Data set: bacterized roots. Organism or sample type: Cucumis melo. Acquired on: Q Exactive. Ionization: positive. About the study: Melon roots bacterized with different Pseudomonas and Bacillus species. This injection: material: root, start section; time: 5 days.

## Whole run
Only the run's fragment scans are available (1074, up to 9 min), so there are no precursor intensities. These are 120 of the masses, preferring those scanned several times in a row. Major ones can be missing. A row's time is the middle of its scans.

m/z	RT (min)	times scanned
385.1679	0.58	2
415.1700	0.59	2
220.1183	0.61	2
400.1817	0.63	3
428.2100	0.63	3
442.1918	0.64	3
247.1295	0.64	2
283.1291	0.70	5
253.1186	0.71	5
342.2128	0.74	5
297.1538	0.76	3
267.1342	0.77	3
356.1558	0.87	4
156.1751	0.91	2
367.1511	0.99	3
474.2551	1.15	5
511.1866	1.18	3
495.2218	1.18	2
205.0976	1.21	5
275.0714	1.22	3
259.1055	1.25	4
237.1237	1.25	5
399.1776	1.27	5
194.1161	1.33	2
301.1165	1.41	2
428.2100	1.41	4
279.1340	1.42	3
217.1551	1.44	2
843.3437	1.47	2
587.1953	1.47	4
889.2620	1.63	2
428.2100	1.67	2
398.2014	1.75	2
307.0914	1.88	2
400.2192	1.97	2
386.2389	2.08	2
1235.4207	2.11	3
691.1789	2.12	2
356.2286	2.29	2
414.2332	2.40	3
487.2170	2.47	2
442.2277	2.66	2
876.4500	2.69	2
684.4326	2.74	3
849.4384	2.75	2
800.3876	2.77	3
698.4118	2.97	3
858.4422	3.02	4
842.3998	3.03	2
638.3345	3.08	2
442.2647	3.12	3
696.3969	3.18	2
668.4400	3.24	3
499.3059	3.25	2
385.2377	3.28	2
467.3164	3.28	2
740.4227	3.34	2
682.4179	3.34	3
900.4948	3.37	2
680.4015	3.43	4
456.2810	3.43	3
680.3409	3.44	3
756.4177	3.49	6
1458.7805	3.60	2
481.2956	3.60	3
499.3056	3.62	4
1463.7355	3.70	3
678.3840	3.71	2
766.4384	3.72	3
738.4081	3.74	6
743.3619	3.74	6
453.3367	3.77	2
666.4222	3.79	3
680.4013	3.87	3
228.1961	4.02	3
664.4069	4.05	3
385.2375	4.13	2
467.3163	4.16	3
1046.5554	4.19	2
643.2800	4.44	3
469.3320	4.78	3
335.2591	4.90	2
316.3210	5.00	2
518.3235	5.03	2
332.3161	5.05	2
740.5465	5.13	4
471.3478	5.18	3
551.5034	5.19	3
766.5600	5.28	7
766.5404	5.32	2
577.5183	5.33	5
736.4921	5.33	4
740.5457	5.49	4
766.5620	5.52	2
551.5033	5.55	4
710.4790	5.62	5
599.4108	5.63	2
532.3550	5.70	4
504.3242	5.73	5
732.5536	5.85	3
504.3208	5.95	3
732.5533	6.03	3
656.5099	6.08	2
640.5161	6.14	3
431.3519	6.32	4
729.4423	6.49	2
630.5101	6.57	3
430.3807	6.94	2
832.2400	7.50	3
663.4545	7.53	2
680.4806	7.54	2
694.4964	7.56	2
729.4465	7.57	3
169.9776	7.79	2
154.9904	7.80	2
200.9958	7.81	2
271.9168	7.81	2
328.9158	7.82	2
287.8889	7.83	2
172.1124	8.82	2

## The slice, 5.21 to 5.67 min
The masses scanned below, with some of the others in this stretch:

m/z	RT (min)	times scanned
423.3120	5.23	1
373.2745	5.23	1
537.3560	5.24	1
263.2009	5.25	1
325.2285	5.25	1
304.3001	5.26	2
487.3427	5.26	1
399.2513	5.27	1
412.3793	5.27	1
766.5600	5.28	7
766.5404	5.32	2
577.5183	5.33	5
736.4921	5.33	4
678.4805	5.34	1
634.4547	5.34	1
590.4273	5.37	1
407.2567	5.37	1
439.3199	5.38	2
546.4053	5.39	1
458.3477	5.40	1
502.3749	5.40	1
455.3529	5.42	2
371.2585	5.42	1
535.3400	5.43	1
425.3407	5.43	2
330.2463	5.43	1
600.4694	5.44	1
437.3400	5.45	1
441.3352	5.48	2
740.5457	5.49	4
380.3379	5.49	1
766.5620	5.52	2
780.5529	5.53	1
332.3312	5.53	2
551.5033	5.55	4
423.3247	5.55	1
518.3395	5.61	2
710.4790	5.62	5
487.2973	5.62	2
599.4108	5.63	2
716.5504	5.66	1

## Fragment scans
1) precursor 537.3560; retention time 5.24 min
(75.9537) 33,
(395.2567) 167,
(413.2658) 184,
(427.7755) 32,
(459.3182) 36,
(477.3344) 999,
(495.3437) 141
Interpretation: Likely formula C32H50O5 ([M+Na]+, ion C32H50NaO5+). Estimated probability 0.86.
Structure candidates for C32H50O5 [M+Na]+, most likely first: Alisol B 23-acetate, CC(=O)OC(CC(C)C1=C2CC(O)C3C4(C)CCC(=O)C(C)(C)C4CCC3(C)C2(C)CC1)C1OC1(C)C: 0.27; none of these: 0.73
Peaks: 495.3437 = C30H48NaO4+ (C2H2O lost); 477.3344 = C30H46NaO3+ (C2H4O2 lost); 413.2658 = C24H38NaO4+

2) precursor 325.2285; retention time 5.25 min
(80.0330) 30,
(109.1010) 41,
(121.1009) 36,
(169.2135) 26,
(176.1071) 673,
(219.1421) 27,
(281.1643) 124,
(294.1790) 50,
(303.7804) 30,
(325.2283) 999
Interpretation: Ion formula C21H29N2O+; adduct and structure open. Estimated probability 1.00.
Peaks: 325.2283 = C21H29N2O+ (precursor); 281.1643 = C18H21N2O+ (C3H8 lost); 176.1071 = C11H14NO+; 121.1009 = C9H13+; 109.1010 = C8H13+

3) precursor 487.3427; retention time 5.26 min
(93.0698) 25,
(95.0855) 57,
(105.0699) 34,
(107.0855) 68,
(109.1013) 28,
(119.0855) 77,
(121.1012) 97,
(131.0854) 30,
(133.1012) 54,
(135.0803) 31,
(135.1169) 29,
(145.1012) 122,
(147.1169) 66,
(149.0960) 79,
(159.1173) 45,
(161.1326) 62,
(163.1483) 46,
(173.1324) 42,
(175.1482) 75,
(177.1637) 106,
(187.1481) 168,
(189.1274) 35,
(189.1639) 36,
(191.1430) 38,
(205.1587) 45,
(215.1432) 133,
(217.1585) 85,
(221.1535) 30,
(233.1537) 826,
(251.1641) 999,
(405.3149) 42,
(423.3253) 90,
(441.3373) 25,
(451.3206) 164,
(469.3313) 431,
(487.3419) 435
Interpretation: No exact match. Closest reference: a known compound, CC(=CCCC(CO)C1CCC2(C)C3=C(CCC12C)C1(C)CCC(=O)C(C)(C)C1CC3)C(=O)O ([M+H]+ 471.3469), shifted by +15.9949 (+O). So [M+H]+ of C30H46O5. The formula is firmer than the structure.
Peaks: 487.3419 = C30H47O5+ (precursor); 469.3313 = C30H45O4+ (H2O lost); 451.3206 = C30H43O3+ (2 H2O lost); 423.3253 = C29H43O2+ (CH2O2 + H2O lost); 251.1641 = C15H23O3+; 233.1537 = C15H21O2+; 221.1535 = C14H21O2+; 217.1585 = C15H21O+; 215.1432 = C15H19O+; 205.1587 = C14H21O+; 191.1430 = C13H19O+; 189.1639 = C14H21+; 189.1274 = C13H17O+; 187.1481 = C14H19+; 175.1482 = C13H19+; 173.1324 = C13H17+; 163.1483 = C12H19+; 161.1326 = C12H17+; 159.1173 = C12H15+; 149.0960 = C10H13O+; 147.1169 = C11H15+; 145.1012 = C11H13+; 135.1169 = C10H15+; 135.0803 = C9H11O+; 133.1012 = C10H13+; 121.1012 = C9H13+; 119.0855 = C9H11+; 109.1013 = C8H13+; 107.0855 = C8H11+; 105.0699 = C8H9+; 95.0855 = C7H11+; 93.0698 = C7H9+

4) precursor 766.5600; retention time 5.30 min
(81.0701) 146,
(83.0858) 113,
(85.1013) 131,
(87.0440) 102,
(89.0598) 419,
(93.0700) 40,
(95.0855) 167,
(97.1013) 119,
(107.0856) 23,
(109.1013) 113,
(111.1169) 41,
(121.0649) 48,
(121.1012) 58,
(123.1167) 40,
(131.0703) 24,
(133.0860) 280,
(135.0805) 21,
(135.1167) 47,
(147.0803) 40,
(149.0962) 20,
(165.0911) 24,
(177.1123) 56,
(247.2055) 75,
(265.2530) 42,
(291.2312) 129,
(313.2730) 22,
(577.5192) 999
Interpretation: phosphatidylglycerol (or its isomer BMP); PG 34:1; C40H77O10P; [M+NH4]+.
Peaks: 577.5192 = C37H69O4+; 291.2312 = C19H31O2+; 265.2530 = C18H33O+; 247.2055 = C17H27O+; 135.1167 = C10H15+; 123.1167 = C9H15+; 121.1012 = C9H13+; 121.0649 = C8H9O+; 111.1169 = C8H15+; 109.1013 = C8H13+; 97.1013 = C7H13+; 95.0855 = C7H11+; 87.0440 = C4H7O2+; 85.1013 = C6H13+; 83.0858 = C6H11+; 81.0701 = C6H9+

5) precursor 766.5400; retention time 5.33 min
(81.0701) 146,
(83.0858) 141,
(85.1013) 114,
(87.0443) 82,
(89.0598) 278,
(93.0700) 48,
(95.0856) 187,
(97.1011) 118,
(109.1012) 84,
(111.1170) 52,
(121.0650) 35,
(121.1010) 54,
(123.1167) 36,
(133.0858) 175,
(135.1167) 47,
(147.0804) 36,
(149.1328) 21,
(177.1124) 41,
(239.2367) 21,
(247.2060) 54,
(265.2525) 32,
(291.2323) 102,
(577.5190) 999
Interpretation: Fragments with one fitting formula: 121.1010 C9H13+, 111.1170 C8H15+, 109.1012 C8H13+, 97.1011 C7H13+, 95.0856 C7H11+, 89.0598 C4H9O2+, 87.0443 C4H7O2+, 85.1013 C6H13+, 83.0858 C6H11+, 81.0701 C6H9+. Often a marker: 89.0598 (polyethylene glycol unit); isomers are possible. Formula: undetermined. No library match.

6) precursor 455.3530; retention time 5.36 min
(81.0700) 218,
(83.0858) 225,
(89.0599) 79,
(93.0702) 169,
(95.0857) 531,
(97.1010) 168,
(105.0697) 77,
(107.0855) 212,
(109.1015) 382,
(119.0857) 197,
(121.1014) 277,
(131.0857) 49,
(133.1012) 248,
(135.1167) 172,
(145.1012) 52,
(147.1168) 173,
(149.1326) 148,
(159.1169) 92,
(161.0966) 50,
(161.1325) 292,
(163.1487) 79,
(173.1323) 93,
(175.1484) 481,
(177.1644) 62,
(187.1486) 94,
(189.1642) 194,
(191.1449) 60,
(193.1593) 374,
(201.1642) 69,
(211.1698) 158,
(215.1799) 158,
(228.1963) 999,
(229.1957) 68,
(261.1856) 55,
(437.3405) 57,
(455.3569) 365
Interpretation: Ion formula C30H47O3+; adduct and structure open. Estimated probability 1.00.
Structure candidates for C30H46O3 [M+H]+, most likely first: Betulonic acid, C=C(C)C1CCC2(C(=O)O)CCC3(C)C(CCC4C5(C)CCC(=O)C(C)(C)C5CCC43C)C12: 0.09; 9(11)-Dehydroglycyrrhetic acid, CC1(C(=O)O)CCC2(C)CCC3(C)C(=CC=C4C5(C)CCC(O)C(C)(C)C5CCC43C)C2C1: 0.06; none of these: 0.85
Peaks: 455.3569 = C30H47O3+ (precursor); 437.3405 = C30H45O2+ (H2O lost); 261.1856 = C17H25O2+; 229.1957 = C17H25+; 215.1799 = C16H23+; 211.1698 = C13H23O2+; 201.1642 = C15H21+; 193.1593 = C13H21O+; 189.1642 = C14H21+; 187.1486 = C14H19+; 177.1644 = C13H21+; 175.1484 = C13H19+; 173.1323 = C13H17+; 163.1487 = C12H19+; 161.1325 = C12H17+; 161.0966 = C11H13O+; 159.1169 = C12H15+; 149.1326 = C11H17+; 147.1168 = C11H15+; 145.1012 = C11H13+; 135.1167 = C10H15+; 133.1012 = C10H13+; 131.0857 = C10H11+; 121.1014 = C9H13+; 119.0857 = C9H11+; 109.1015 = C8H13+; 107.0855 = C8H11+; 105.0697 = C8H9+; 97.1010 = C7H13+; 95.0857 = C7H11+; 93.0702 = C7H9+; 83.0858 = C6H11+; 81.0700 = C6H9+

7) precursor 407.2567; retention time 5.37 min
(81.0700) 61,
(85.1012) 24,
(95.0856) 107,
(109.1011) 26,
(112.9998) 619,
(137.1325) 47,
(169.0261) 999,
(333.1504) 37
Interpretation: Likely formula C20H39O6P ([M+H]+, ion C20H40O6P+). Estimated probability 0.80.
Structure candidates, most likely first: CCCCCCCCCCCCCCCC(=O)OCC1COP(=O)(OC)O1 as [M+H]+ (in silico): 0.16; CCCCCCCCCCCCCCCC(=O)OCC(O)COP(=O)(O)OC as [M+H-H2O]+: 0.09; none of these: 0.75
Peaks: 169.0261 = C4H10O5P+; 137.1325 = C10H17+; 112.9998 = CH6O4P+; 95.0856 = C7H11+; 81.0700 = C6H9+

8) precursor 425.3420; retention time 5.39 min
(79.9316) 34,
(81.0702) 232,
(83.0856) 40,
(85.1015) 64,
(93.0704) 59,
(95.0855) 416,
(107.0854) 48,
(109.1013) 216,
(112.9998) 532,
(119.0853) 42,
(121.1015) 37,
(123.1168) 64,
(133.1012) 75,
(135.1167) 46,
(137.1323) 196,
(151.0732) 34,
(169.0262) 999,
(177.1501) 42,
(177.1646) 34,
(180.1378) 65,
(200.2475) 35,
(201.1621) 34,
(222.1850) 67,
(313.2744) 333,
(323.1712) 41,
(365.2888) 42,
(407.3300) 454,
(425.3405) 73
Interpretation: Tentative composition C29H45O2+. Some main peaks are unassigned, so the spectrum may be mixed.

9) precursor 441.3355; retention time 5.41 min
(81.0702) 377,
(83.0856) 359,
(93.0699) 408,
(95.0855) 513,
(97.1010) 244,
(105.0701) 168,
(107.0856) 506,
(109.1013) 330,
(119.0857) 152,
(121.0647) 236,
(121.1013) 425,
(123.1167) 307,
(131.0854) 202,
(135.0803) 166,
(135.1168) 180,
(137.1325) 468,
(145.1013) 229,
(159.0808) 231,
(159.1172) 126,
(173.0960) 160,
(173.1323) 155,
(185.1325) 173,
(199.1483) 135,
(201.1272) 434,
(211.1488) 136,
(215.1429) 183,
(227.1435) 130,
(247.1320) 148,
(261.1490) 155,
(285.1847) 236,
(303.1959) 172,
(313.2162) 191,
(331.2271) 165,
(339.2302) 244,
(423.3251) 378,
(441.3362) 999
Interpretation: Ion formula C29H45O3+; adduct and structure open. Estimated probability 1.00.
Peaks: 441.3362 = C29H45O3+ (precursor); 423.3251 = C29H43O2+ (H2O lost); 339.2302 = C23H31O2+; 331.2271 = C21H31O3+; 313.2162 = C21H29O2+; 303.1959 = C19H27O3+; 285.1847 = C19H25O2+; 261.1490 = C16H21O3+; 247.1320 = C15H19O3+; 227.1435 = C16H19O+; 215.1429 = C15H19O+; 211.1488 = C16H19+; 201.1272 = C14H17O+; 199.1483 = C15H19+; 185.1325 = C14H17+; 173.1323 = C13H17+; 173.0960 = C12H13O+; 159.1172 = C12H15+; 159.0808 = C11H11O+; 145.1013 = C11H13+; 137.1325 = C10H17+; 135.1168 = C10H15+; 135.0803 = C9H11O+; 131.0854 = C10H11+; 123.1167 = C9H15+; 121.1013 = C9H13+; 121.0647 = C8H9O+; 119.0857 = C9H11+; 109.1013 = C8H13+; 107.0856 = C8H11+; 105.0701 = C8H9+; 97.1010 = C7H13+; 95.0855 = C7H11+; 93.0699 = C7H9+; 83.0856 = C6H11+; 81.0702 = C6H9+

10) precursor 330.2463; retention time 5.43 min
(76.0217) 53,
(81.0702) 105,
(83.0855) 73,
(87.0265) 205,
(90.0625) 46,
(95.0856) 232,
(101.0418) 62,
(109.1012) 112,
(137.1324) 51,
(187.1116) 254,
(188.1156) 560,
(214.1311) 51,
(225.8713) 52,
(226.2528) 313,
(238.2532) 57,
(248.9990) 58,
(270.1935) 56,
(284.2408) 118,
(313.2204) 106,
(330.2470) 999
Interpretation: Likely formula C18H35NO2S ([M+H]+, ion C18H36NO2S+). A better scan would help confirm this. Estimated probability 0.89.
Structure candidates for C18H35NO2S [M+H]+, most likely first: CCCCCCCCCCCCCCC1NC(C(=O)O)CS1 (in silico): 0.19; none of these: 0.81
Peaks: 330.2470 = C18H36NO2S+ (precursor); 313.2204 = C18H33O2S+ (NH3 lost); 284.2408 = C17H34NS+ (CH2O2 lost); 238.2532 = C16H32N+ (C2H4O2S lost); 226.2528 = C15H32N+; 137.1324 = C10H17+; 109.1012 = C8H13+; 101.0418 = C5H9S+; 95.0856 = C7H11+; 87.0265 = C4H7S+; 83.0855 = C6H11+; 81.0702 = C6H9+; 76.0217 = C2H6NS+

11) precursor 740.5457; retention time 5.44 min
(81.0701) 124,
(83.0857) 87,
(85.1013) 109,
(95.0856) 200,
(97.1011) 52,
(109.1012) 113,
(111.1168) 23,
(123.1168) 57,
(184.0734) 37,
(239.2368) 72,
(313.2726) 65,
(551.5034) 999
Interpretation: phosphatidylglycerol (or its isomer BMP); PG 32:0; C38H75O10P; [M+NH4]+. Sum composition; the individual chains are not resolved.
Peaks: 551.5034 = C35H67O4+; 313.2726 = C19H37O3+; 239.2368 = C16H31O+; 123.1168 = C9H15+; 109.1012 = C8H13+; 97.1011 = C7H13+; 95.0856 = C7H11+; 85.1013 = C6H13+; 83.0857 = C6H11+; 81.0701 = C6H9+

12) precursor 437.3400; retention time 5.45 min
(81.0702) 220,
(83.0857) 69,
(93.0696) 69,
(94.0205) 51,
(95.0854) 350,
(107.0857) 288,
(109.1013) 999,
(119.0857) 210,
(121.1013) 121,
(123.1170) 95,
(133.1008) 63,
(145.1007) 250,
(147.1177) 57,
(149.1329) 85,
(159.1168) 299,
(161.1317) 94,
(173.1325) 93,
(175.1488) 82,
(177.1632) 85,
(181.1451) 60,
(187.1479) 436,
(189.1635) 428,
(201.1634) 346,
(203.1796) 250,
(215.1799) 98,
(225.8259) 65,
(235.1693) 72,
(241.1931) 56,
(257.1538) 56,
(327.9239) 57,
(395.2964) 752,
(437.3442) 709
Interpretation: Tentative composition C30H45O2+. Estimated probability 0.55.
Peaks: 437.3442 = C30H45O2+ (precursor); 395.2964 = C27H39O2+ (C3H6 lost); 257.1538 = C17H21O2+; 235.1693 = C15H23O2+; 215.1799 = C16H23+; 203.1796 = C15H23+; 201.1634 = C15H21+; 189.1635 = C14H21+; 187.1479 = C14H19+; 177.1632 = C13H21+; 175.1488 = C13H19+; 173.1325 = C13H17+; 161.1317 = C12H17+; 159.1168 = C12H15+; 149.1329 = C11H17+; 147.1177 = C11H15+; 145.1007 = C11H13+; 133.1008 = C10H13+; 123.1170 = C9H15+; 121.1013 = C9H13+; 119.0857 = C9H11+; 109.1013 = C8H13+; 107.0857 = C8H11+; 95.0854 = C7H11+; 93.0696 = C7H9+; 83.0857 = C6H11+; 81.0702 = C6H9+

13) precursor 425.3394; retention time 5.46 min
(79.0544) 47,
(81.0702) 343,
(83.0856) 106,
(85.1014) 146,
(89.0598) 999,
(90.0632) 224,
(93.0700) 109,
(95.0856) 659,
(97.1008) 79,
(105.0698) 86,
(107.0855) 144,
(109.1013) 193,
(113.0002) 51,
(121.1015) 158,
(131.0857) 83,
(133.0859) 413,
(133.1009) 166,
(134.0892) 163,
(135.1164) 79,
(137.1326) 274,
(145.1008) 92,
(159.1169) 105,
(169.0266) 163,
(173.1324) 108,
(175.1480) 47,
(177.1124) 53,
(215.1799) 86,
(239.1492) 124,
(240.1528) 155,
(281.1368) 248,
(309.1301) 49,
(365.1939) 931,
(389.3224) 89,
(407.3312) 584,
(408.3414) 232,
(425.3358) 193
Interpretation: Tentative composition C29H45O2+. A better scan would help confirm this. Estimated probability 0.61.
Structure candidates for C29H44O2 [M+H]+, most likely first: C=C(C)C(C=CC(C)C1CCC2C3C(=O)C=C4CC(O)CCC4(C)C3CCC12C)CC: 0.17; C=C(C)C(C=CC(C)C1CCC2C3CC(=O)C4CC(=O)CCC4(C)C3CCC12C)CC: 0.05; none of these: 0.78
Peaks: 407.3312 = C29H43O+ (H2O lost); 389.3224 = C29H41+ (2 H2O lost); 215.1799 = C16H23+; 175.1480 = C13H19+; 173.1324 = C13H17+; 159.1169 = C12H15+; 145.1008 = C11H13+; 137.1326 = C10H17+; 135.1164 = C10H15+; 133.1009 = C10H13+; 131.0857 = C10H11+; 121.1015 = C9H13+; 109.1013 = C8H13+; 107.0855 = C8H11+; 105.0698 = C8H9+; 97.1008 = C7H13+; 95.0856 = C7H11+; 93.0700 = C7H9+; 85.1014 = C6H13+; 83.0856 = C6H11+; 81.0702 = C6H9+; 79.0544 = C6H7+

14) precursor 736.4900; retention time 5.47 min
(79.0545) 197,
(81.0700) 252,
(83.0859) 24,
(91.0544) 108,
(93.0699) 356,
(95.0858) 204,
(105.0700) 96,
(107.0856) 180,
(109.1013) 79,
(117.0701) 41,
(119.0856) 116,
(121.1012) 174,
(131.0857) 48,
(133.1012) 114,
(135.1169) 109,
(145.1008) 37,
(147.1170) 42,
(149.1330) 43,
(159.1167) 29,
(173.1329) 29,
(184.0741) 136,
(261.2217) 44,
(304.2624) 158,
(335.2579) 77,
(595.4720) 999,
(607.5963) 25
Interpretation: Ion formula C41H71NO8P+; adduct and structure open. Estimated probability 1.00. Likely class: Glycerophospholipids.
Peaks: 595.4720 = C39H63O4+; 335.2579 = C21H35O3+; 304.2624 = C20H34NO+; 261.2217 = C18H29O+; 184.0741 = C5H15NO4P+; 149.1330 = C11H17+; 147.1170 = C11H15+; 135.1169 = C10H15+; 133.1012 = C10H13+; 131.0857 = C10H11+; 121.1012 = C9H13+; 119.0856 = C9H11+; 117.0701 = C9H9+; 109.1013 = C8H13+; 107.0856 = C8H11+; 105.0700 = C8H9+; 95.0858 = C7H11+; 93.0699 = C7H9+; 91.0544 = C7H7+; 81.0700 = C6H9+; 79.0545 = C6H7+

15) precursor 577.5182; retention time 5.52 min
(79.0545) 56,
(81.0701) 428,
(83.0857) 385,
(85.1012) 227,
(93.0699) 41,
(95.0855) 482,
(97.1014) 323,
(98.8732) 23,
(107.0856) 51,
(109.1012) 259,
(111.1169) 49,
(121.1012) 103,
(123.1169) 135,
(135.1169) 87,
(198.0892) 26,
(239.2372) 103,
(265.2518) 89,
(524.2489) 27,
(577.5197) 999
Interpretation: Ion formula C37H69O4+; adduct and structure open. Estimated probability 1.00.
Peaks: 577.5197 = C37H69O4+ (precursor); 265.2518 = C18H33O+; 239.2372 = C16H31O+; 135.1169 = C10H15+; 123.1169 = C9H15+; 121.1012 = C9H13+; 111.1169 = C8H15+; 109.1012 = C8H13+; 107.0856 = C8H11+; 97.1014 = C7H13+; 95.0855 = C7H11+; 93.0699 = C7H9+; 85.1012 = C6H13+; 83.0857 = C6H11+; 81.0701 = C6H9+; 79.0545 = C6H7+

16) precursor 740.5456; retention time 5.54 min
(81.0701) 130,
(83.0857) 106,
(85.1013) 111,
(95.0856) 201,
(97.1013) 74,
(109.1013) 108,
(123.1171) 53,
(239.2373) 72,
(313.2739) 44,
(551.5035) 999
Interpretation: [M+NH4]+ of PG 32:0, C38H75O10P (rule-based lipid annotation).
Peaks: 551.5035 = C35H67O4+; 313.2739 = C19H37O3+; 239.2373 = C16H31O+; 123.1171 = C9H15+; 109.1013 = C8H13+; 97.1013 = C7H13+; 95.0856 = C7H11+; 85.1013 = C6H13+; 83.0857 = C6H11+; 81.0701 = C6H9+

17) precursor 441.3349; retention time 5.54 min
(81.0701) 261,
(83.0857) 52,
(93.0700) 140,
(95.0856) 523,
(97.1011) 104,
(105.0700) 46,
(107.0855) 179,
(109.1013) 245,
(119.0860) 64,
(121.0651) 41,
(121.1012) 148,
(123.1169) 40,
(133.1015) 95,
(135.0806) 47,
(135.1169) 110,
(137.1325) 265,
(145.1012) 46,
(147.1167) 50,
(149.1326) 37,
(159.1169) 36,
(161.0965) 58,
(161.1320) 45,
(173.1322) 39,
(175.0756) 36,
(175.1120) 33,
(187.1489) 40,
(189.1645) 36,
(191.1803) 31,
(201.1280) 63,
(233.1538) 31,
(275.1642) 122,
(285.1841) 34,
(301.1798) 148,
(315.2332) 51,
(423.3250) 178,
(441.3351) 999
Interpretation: Tentative composition C29H45O3+. Another ion of the same compound would help confirm this. Estimated probability 0.70.
Peaks: 441.3351 = C29H45O3+ (precursor); 423.3250 = C29H43O2+ (H2O lost); 315.2332 = C21H31O2+; 301.1798 = C19H25O3+; 285.1841 = C19H25O2+; 275.1642 = C17H23O3+; 233.1538 = C15H21O2+; 201.1280 = C14H17O+; 191.1803 = C14H23+; 189.1645 = C14H21+; 187.1489 = C14H19+; 175.1120 = C12H15O+; 175.0756 = C11H11O2+; 173.1322 = C13H17+; 161.1320 = C12H17+; 161.0965 = C11H13O+; 159.1169 = C12H15+; 149.1326 = C11H17+; 147.1167 = C11H15+; 145.1012 = C11H13+; 137.1325 = C10H17+; 135.1169 = C10H15+; 135.0806 = C9H11O+; 133.1015 = C10H13+; 123.1169 = C9H15+; 121.1012 = C9H13+; 121.0651 = C8H9O+; 119.0860 = C9H11+; 109.1013 = C8H13+; 107.0855 = C8H11+; 105.0700 = C8H9+; 97.1011 = C7H13+; 95.0856 = C7H11+; 93.0700 = C7H9+; 83.0857 = C6H11+; 81.0701 = C6H9+

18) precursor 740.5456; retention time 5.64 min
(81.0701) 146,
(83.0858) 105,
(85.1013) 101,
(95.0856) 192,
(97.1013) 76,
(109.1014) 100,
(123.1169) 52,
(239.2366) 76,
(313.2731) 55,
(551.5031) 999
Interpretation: phosphatidylglycerol (or its isomer BMP); PG 32:0; C38H75O10P; [M+NH4]+. Sum composition; the individual chains are not resolved.
Peaks: 551.5031 = C35H67O4+; 313.2731 = C19H37O3+; 239.2366 = C16H31O+; 123.1169 = C9H15+; 109.1014 = C8H13+; 97.1013 = C7H13+; 95.0856 = C7H11+; 85.1013 = C6H13+; 83.0858 = C6H11+; 81.0701 = C6H9+

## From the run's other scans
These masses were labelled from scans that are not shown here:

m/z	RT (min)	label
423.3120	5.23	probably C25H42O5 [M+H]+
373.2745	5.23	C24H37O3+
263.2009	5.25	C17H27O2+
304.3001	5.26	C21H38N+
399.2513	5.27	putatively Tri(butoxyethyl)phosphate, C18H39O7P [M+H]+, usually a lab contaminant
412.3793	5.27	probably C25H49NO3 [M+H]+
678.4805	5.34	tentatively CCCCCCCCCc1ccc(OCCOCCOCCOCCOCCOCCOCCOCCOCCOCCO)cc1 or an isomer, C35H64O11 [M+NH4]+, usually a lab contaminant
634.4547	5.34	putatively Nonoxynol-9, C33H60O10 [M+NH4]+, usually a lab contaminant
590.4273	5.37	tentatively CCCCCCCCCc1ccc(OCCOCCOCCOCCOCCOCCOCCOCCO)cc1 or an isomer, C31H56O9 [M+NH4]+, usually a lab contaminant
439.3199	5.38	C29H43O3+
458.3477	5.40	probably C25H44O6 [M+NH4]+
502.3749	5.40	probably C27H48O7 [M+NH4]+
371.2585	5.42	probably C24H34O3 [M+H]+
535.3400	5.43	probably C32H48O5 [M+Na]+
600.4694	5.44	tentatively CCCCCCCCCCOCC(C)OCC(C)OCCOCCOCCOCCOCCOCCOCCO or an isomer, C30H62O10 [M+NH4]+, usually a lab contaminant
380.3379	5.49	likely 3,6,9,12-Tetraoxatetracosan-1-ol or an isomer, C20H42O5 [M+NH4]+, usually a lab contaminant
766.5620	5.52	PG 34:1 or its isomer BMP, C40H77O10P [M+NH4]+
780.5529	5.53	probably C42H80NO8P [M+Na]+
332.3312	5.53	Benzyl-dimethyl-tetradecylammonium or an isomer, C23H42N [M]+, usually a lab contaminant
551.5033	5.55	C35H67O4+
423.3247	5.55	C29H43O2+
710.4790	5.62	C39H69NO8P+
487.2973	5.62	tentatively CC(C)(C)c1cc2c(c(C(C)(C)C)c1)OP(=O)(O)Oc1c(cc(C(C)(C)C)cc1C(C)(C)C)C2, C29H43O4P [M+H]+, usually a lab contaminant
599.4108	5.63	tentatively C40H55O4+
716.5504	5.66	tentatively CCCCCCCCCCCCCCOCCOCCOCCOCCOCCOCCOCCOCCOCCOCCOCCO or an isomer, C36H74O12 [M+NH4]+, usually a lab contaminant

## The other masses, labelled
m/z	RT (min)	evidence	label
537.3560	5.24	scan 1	probably C32H50O5 [M+Na]+
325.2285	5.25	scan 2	C21H29N2O+
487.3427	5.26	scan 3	probably C30H46O5 [M+H]+
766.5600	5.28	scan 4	PG 34:1 or its isomer BMP, C40H77O10P [M+NH4]+
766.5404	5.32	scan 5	unlabelled
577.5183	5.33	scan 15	C37H69O4+
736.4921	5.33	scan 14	C41H71NO8P+
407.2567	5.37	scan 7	probably C20H39O6P [M+H]+
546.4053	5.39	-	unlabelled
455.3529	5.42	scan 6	C30H47O3+
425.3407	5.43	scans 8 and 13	tentatively C29H45O2+ (the spectrum may be mixed)
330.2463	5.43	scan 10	probably C18H35NO2S [M+H]+
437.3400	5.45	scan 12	tentatively C30H45O2+
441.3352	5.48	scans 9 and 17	C29H45O3+
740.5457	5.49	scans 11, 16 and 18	PG 32:0 or its isomer BMP, C38H75O10P [M+NH4]+
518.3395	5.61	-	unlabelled